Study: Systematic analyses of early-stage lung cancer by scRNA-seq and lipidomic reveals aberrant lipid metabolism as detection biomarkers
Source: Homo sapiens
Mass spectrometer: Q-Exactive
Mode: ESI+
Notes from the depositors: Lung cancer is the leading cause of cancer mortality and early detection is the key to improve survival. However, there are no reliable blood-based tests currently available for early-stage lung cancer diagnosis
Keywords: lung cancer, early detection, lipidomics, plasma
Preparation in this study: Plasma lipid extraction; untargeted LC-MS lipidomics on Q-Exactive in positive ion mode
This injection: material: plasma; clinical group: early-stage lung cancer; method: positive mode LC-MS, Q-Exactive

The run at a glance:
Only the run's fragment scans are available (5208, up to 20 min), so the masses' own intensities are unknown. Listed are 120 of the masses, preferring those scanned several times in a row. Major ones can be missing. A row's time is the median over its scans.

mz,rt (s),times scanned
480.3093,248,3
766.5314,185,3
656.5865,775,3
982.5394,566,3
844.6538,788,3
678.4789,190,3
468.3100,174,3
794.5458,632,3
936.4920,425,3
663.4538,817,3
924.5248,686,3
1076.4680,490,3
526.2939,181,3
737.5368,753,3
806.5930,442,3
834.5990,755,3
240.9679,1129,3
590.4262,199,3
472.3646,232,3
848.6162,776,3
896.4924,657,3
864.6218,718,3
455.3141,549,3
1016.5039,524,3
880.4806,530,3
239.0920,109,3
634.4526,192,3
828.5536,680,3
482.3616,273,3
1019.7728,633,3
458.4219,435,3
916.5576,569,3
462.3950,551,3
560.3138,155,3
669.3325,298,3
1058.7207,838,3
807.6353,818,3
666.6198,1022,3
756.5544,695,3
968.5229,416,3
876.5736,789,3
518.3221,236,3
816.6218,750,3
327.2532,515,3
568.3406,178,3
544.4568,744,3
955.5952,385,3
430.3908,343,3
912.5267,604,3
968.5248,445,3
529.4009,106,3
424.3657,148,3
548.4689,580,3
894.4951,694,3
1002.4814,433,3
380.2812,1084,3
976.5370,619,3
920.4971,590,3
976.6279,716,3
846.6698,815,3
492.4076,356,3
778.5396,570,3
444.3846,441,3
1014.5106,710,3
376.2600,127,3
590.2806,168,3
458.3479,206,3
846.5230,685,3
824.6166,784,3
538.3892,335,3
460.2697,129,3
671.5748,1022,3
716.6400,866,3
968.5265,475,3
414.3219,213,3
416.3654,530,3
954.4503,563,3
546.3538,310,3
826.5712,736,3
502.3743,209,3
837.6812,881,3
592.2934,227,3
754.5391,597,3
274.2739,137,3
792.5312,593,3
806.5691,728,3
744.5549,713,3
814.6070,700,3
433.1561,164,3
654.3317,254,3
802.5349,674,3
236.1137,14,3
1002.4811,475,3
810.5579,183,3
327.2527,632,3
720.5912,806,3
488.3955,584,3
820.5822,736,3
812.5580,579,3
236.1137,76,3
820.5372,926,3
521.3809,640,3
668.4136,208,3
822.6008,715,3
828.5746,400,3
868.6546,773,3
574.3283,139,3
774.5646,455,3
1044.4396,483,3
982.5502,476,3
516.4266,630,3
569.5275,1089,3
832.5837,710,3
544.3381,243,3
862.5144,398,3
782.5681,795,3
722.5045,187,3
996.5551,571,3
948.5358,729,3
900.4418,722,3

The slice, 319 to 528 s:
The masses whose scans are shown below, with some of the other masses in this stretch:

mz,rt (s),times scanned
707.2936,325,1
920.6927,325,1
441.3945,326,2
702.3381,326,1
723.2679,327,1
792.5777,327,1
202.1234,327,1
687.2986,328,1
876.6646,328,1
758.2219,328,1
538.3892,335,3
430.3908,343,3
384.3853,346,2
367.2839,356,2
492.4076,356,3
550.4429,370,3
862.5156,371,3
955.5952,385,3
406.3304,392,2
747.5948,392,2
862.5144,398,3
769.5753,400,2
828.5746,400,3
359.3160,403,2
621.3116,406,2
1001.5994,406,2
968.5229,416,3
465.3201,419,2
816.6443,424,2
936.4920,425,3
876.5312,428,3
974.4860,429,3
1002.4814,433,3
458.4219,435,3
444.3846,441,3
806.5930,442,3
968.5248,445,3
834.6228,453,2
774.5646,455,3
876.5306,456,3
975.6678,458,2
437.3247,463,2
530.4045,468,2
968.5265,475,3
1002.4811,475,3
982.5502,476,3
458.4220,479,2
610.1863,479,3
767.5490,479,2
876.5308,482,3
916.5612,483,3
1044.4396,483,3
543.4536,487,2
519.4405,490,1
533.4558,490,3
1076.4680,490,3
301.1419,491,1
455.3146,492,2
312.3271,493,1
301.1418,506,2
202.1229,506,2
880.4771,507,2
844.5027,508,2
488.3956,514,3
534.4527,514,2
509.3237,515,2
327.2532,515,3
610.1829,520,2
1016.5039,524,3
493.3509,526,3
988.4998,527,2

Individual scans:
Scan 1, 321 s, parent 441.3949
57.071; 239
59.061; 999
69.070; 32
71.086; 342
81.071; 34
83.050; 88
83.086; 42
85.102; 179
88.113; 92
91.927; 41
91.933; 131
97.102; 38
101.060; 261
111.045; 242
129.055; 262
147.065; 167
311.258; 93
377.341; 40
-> Likely formula C27H52O4 ([M+H]+, ion C27H53O4+). Likely class: Fatty Acyls.
Structure candidates for C27H52O4 [M+H]+, most likely first: CCCCCCCCCCCCCOC(=O)CCCCC(=O)OCCCCCCCC (in silico), p=0.14 | something else, p=0.86

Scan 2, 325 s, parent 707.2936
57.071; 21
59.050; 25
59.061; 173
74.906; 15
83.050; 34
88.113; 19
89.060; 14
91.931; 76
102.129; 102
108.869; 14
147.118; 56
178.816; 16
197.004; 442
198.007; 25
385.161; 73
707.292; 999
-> Small ions: 147.118 C11H15+, 102.129 C6H16N+, 59.061 C2H7N2+, 59.050 C3H7O+.

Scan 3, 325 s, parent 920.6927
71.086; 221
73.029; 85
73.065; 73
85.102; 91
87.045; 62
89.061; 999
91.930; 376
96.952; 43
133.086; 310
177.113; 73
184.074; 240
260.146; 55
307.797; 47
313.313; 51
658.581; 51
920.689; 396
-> Fragments: 133.086 C6H13O3+, 89.061 C4H9O2+, 85.102 C6H13+, 71.086 C5H11+. Tentatively CCCCCCCCCCCCCCCCOCCOCCOCCOCCOCCOCCOCCOCCOCCOCCOCCOCCOCCOCCOCCO or a related isomer (C46H94O16, [M+NH4]+).

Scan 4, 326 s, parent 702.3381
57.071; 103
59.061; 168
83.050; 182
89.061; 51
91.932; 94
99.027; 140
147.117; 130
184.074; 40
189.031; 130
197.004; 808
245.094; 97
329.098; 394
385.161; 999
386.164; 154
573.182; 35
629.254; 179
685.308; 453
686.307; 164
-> Small ions: 147.117 C11H15+, 89.061 C4H9O2+, 59.061 C2H7N2+, 57.071 C4H9+. Formula candidates: C40H52N3O4S2+ 0.75; C39H48N3O9+ 0.18.

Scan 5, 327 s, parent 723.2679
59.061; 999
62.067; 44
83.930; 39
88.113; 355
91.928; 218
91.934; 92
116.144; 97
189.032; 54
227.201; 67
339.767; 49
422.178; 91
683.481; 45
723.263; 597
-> Small ions: 116.144 C7H18N+, 88.113 C5H14N+, 59.061 C2H7N2+.

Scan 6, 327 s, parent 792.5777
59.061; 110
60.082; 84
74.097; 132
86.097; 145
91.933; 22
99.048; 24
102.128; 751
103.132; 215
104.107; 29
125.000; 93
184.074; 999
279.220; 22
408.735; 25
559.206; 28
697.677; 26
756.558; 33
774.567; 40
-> Likely the lipid PC 34:1;O2 (C42H82NO10P, [M+H]+).

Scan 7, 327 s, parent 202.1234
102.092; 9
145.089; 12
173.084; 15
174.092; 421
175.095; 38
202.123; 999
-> [M+H]+ of C13H15NO; best candidate, uncertain: 6-ethoxy-2,4-dimethylquinoline, CCOc1ccc2nc(C)cc(C)c2c1. Likely class: Quinolines and derivatives.
Structure candidates for C13H15NO [M+H]+, most likely first: 6-ethoxy-2,4-dimethylquinoline, CCOc1ccc2nc(C)cc(C)c2c1, p=0.67 | something else, p=0.33

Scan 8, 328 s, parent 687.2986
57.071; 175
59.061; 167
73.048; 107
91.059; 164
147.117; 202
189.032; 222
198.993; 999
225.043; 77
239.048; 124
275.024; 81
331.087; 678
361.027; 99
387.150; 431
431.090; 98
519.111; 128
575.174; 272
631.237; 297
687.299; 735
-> Mass differences fit C4H8 to 631.237. Small ions: 59.061 C2H7N2+, 57.071 C4H9+.

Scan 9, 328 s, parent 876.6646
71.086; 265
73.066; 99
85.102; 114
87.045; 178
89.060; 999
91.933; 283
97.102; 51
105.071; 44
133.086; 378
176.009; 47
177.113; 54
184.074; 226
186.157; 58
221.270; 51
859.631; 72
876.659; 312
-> Likely CCCCCCCCCCCCCCCCOCCOCCOCCOCCOCCOCCOCCOCCOCCOCCOCCOCCOCCOCCO or a close isomer (C44H90O15, [M+NH4]+).

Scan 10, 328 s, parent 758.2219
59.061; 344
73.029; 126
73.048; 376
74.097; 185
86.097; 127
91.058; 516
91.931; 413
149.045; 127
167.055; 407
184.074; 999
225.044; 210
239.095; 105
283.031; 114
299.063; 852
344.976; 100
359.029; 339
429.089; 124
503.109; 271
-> Likely siloxane background ion.

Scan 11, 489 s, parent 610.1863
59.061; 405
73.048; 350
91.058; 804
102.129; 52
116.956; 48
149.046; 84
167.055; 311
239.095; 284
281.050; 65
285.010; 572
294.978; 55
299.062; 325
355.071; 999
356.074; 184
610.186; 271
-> Likely siloxane background ion.

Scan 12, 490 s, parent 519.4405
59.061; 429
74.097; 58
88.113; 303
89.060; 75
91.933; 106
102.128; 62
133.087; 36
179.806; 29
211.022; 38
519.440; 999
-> Composition C31H60NaO4+; not identified further. This ion alone may not settle the call.

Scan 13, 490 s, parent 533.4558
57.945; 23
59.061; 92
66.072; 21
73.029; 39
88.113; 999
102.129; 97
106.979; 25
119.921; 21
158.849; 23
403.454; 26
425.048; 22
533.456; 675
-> Composition C32H62NaO4+; not identified further. This ion alone may not settle the call. Much of the strong signal is not assigned to this ion.

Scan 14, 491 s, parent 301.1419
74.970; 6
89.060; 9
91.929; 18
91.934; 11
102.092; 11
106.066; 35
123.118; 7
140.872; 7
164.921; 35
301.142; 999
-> Small ions: 123.118 C9H15+, 106.066 C7H8N+, 89.060 C4H9O2+. Commonly read as 89.060 (polyethylene glycol unit), though other structures fit.

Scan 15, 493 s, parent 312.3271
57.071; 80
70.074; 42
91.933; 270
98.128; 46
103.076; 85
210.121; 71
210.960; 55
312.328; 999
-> Composition C20H42NO+; not identified further. This scan alone may not settle the call.

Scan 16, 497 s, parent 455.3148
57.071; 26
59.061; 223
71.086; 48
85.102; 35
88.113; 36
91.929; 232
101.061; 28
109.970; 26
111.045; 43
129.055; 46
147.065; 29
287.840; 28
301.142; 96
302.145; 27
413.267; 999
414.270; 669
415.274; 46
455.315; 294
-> Assigned product ions: 413.267 C24H38NaO4+, 301.142 C16H22NaO4+. Best ion formula, uncertain: C27H44NaO4+.

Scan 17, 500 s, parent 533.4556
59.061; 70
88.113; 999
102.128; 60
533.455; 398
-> Composition C32H62NaO4+; not identified further. This ion alone may not settle the call. Much of the strong signal is not assigned to this ion.

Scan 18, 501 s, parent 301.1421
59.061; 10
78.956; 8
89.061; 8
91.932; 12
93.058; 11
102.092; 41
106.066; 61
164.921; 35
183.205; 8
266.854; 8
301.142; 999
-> Small ions: 106.066 C7H8N+, 89.061 C4H9O2+, 59.061 C2H7N2+.

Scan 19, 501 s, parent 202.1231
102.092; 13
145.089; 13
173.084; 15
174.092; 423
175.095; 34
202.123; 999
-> Mass differences fit C2H4 to 174.092. [M+H]+ of C13H15NO; best candidate, uncertain: 6-ethoxy-2,4-dimethylquinoline, CCOc1ccc2nc(C)cc(C)c2c1. Likely class: Quinolines and derivatives.
Structure candidates for C13H15NO [M+H]+, most likely first: 6-ethoxy-2,4-dimethylquinoline, CCOc1ccc2nc(C)cc(C)c2c1, p=0.67 | something else, p=0.33

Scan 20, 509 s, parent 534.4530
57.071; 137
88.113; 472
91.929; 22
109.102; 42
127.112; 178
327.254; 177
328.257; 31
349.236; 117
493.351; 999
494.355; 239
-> Small ions: 88.113 C5H14N+, 57.071 C4H9+.

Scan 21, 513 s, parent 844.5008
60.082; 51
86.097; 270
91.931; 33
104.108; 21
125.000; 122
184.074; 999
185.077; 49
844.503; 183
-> Small ions: 86.097 C5H12N+, 60.082 C3H10N+.

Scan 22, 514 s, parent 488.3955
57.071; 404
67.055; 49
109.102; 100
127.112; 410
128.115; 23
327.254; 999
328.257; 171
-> Fragments: 327.254 C19H35O4+, 127.112 C8H15O+. Best ion formula, uncertain: C27H54NO6+.

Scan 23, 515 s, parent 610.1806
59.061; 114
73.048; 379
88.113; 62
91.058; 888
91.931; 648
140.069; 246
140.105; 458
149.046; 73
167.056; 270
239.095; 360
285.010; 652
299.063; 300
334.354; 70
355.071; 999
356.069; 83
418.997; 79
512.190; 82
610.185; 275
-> Likely siloxane background ion.

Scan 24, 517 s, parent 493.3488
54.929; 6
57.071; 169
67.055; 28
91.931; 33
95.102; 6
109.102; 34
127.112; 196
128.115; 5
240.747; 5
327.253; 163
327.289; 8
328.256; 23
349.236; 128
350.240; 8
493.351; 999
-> Best ion formula, uncertain: C27H50NaO6+.

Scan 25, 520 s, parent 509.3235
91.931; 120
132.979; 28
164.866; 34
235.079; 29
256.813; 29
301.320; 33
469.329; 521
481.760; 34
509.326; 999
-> Best ion formula, uncertain: C27H50KO6+.

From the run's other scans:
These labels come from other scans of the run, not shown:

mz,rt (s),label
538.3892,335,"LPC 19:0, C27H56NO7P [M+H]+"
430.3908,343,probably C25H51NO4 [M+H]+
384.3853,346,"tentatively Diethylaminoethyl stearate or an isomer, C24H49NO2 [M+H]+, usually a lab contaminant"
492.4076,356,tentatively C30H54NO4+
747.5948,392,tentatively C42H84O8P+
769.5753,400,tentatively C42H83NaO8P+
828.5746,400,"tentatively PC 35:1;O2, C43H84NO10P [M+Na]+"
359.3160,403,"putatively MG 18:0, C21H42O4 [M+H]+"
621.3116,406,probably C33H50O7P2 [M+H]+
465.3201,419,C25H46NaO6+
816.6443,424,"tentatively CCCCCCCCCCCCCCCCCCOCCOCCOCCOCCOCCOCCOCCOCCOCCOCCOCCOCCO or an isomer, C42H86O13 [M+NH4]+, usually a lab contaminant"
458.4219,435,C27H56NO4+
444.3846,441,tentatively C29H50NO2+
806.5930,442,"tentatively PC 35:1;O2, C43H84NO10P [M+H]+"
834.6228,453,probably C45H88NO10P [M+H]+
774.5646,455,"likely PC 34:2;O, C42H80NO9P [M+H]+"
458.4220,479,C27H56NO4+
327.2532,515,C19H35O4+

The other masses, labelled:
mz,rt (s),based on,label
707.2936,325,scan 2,no label
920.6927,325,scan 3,"tentatively CCCCCCCCCCCCCCCCOCCOCCOCCOCCOCCOCCOCCOCCOCCOCCOCCOCCOCCOCCOCCO or an isomer, C46H94O16 [M+NH4]+, usually a lab contaminant"
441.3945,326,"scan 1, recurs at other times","probably C27H52O4 [M+H]+ (perhaps background, or a peak's tail)"
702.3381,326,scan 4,no label
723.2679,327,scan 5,no label
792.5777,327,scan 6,"likely PC 34:1;O2, C42H82NO10P [M+H]+"
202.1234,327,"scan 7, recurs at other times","tentatively 6-ethoxy-2,4-dimethylquinoline, C13H15NO [M+H]+ (perhaps background, or a peak's tail)"
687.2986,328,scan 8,no label
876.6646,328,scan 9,"likely CCCCCCCCCCCCCCCCOCCOCCOCCOCCOCCOCCOCCOCCOCCOCCOCCOCCOCCOCCO or an isomer, C44H90O15 [M+NH4]+, usually a lab contaminant"
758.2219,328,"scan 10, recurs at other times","probably a siloxane background ion (perhaps background, or a peak's tail)"
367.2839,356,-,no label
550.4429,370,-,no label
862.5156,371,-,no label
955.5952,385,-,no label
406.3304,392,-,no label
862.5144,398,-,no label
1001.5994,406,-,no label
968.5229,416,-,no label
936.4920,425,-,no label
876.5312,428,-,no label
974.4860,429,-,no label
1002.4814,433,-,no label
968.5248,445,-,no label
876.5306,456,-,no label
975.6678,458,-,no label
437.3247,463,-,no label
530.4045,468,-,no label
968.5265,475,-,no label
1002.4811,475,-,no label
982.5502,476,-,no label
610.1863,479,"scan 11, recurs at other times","probably a siloxane background ion (perhaps background, or a peak's tail)"
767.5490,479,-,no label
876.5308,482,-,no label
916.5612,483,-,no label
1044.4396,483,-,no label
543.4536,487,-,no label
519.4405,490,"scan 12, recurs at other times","probably C31H60NaO4+ (perhaps background, or a peak's tail)"
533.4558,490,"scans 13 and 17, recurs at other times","probably C32H62NaO4+ (the spectrum may be mixed) (perhaps background, or a peak's tail)"
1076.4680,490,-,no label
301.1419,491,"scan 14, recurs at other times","no label (perhaps background, or a peak's tail)"
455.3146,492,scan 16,tentatively C27H44NaO4+
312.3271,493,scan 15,probably C20H42NO+
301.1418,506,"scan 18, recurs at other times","no label (perhaps background, or a peak's tail)"
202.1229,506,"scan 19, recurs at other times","tentatively 6-ethoxy-2,4-dimethylquinoline, C13H15NO [M+H]+ (perhaps background, or a peak's tail)"
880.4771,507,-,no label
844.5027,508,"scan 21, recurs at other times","no label (perhaps background, or a peak's tail)"
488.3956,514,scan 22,tentatively C27H54NO6+
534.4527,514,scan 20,no label
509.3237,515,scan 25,tentatively C27H50KO6+
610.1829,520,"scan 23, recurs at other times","probably a siloxane background ion (perhaps background, or a peak's tail)"
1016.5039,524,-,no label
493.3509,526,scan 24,tentatively C27H50NaO6+
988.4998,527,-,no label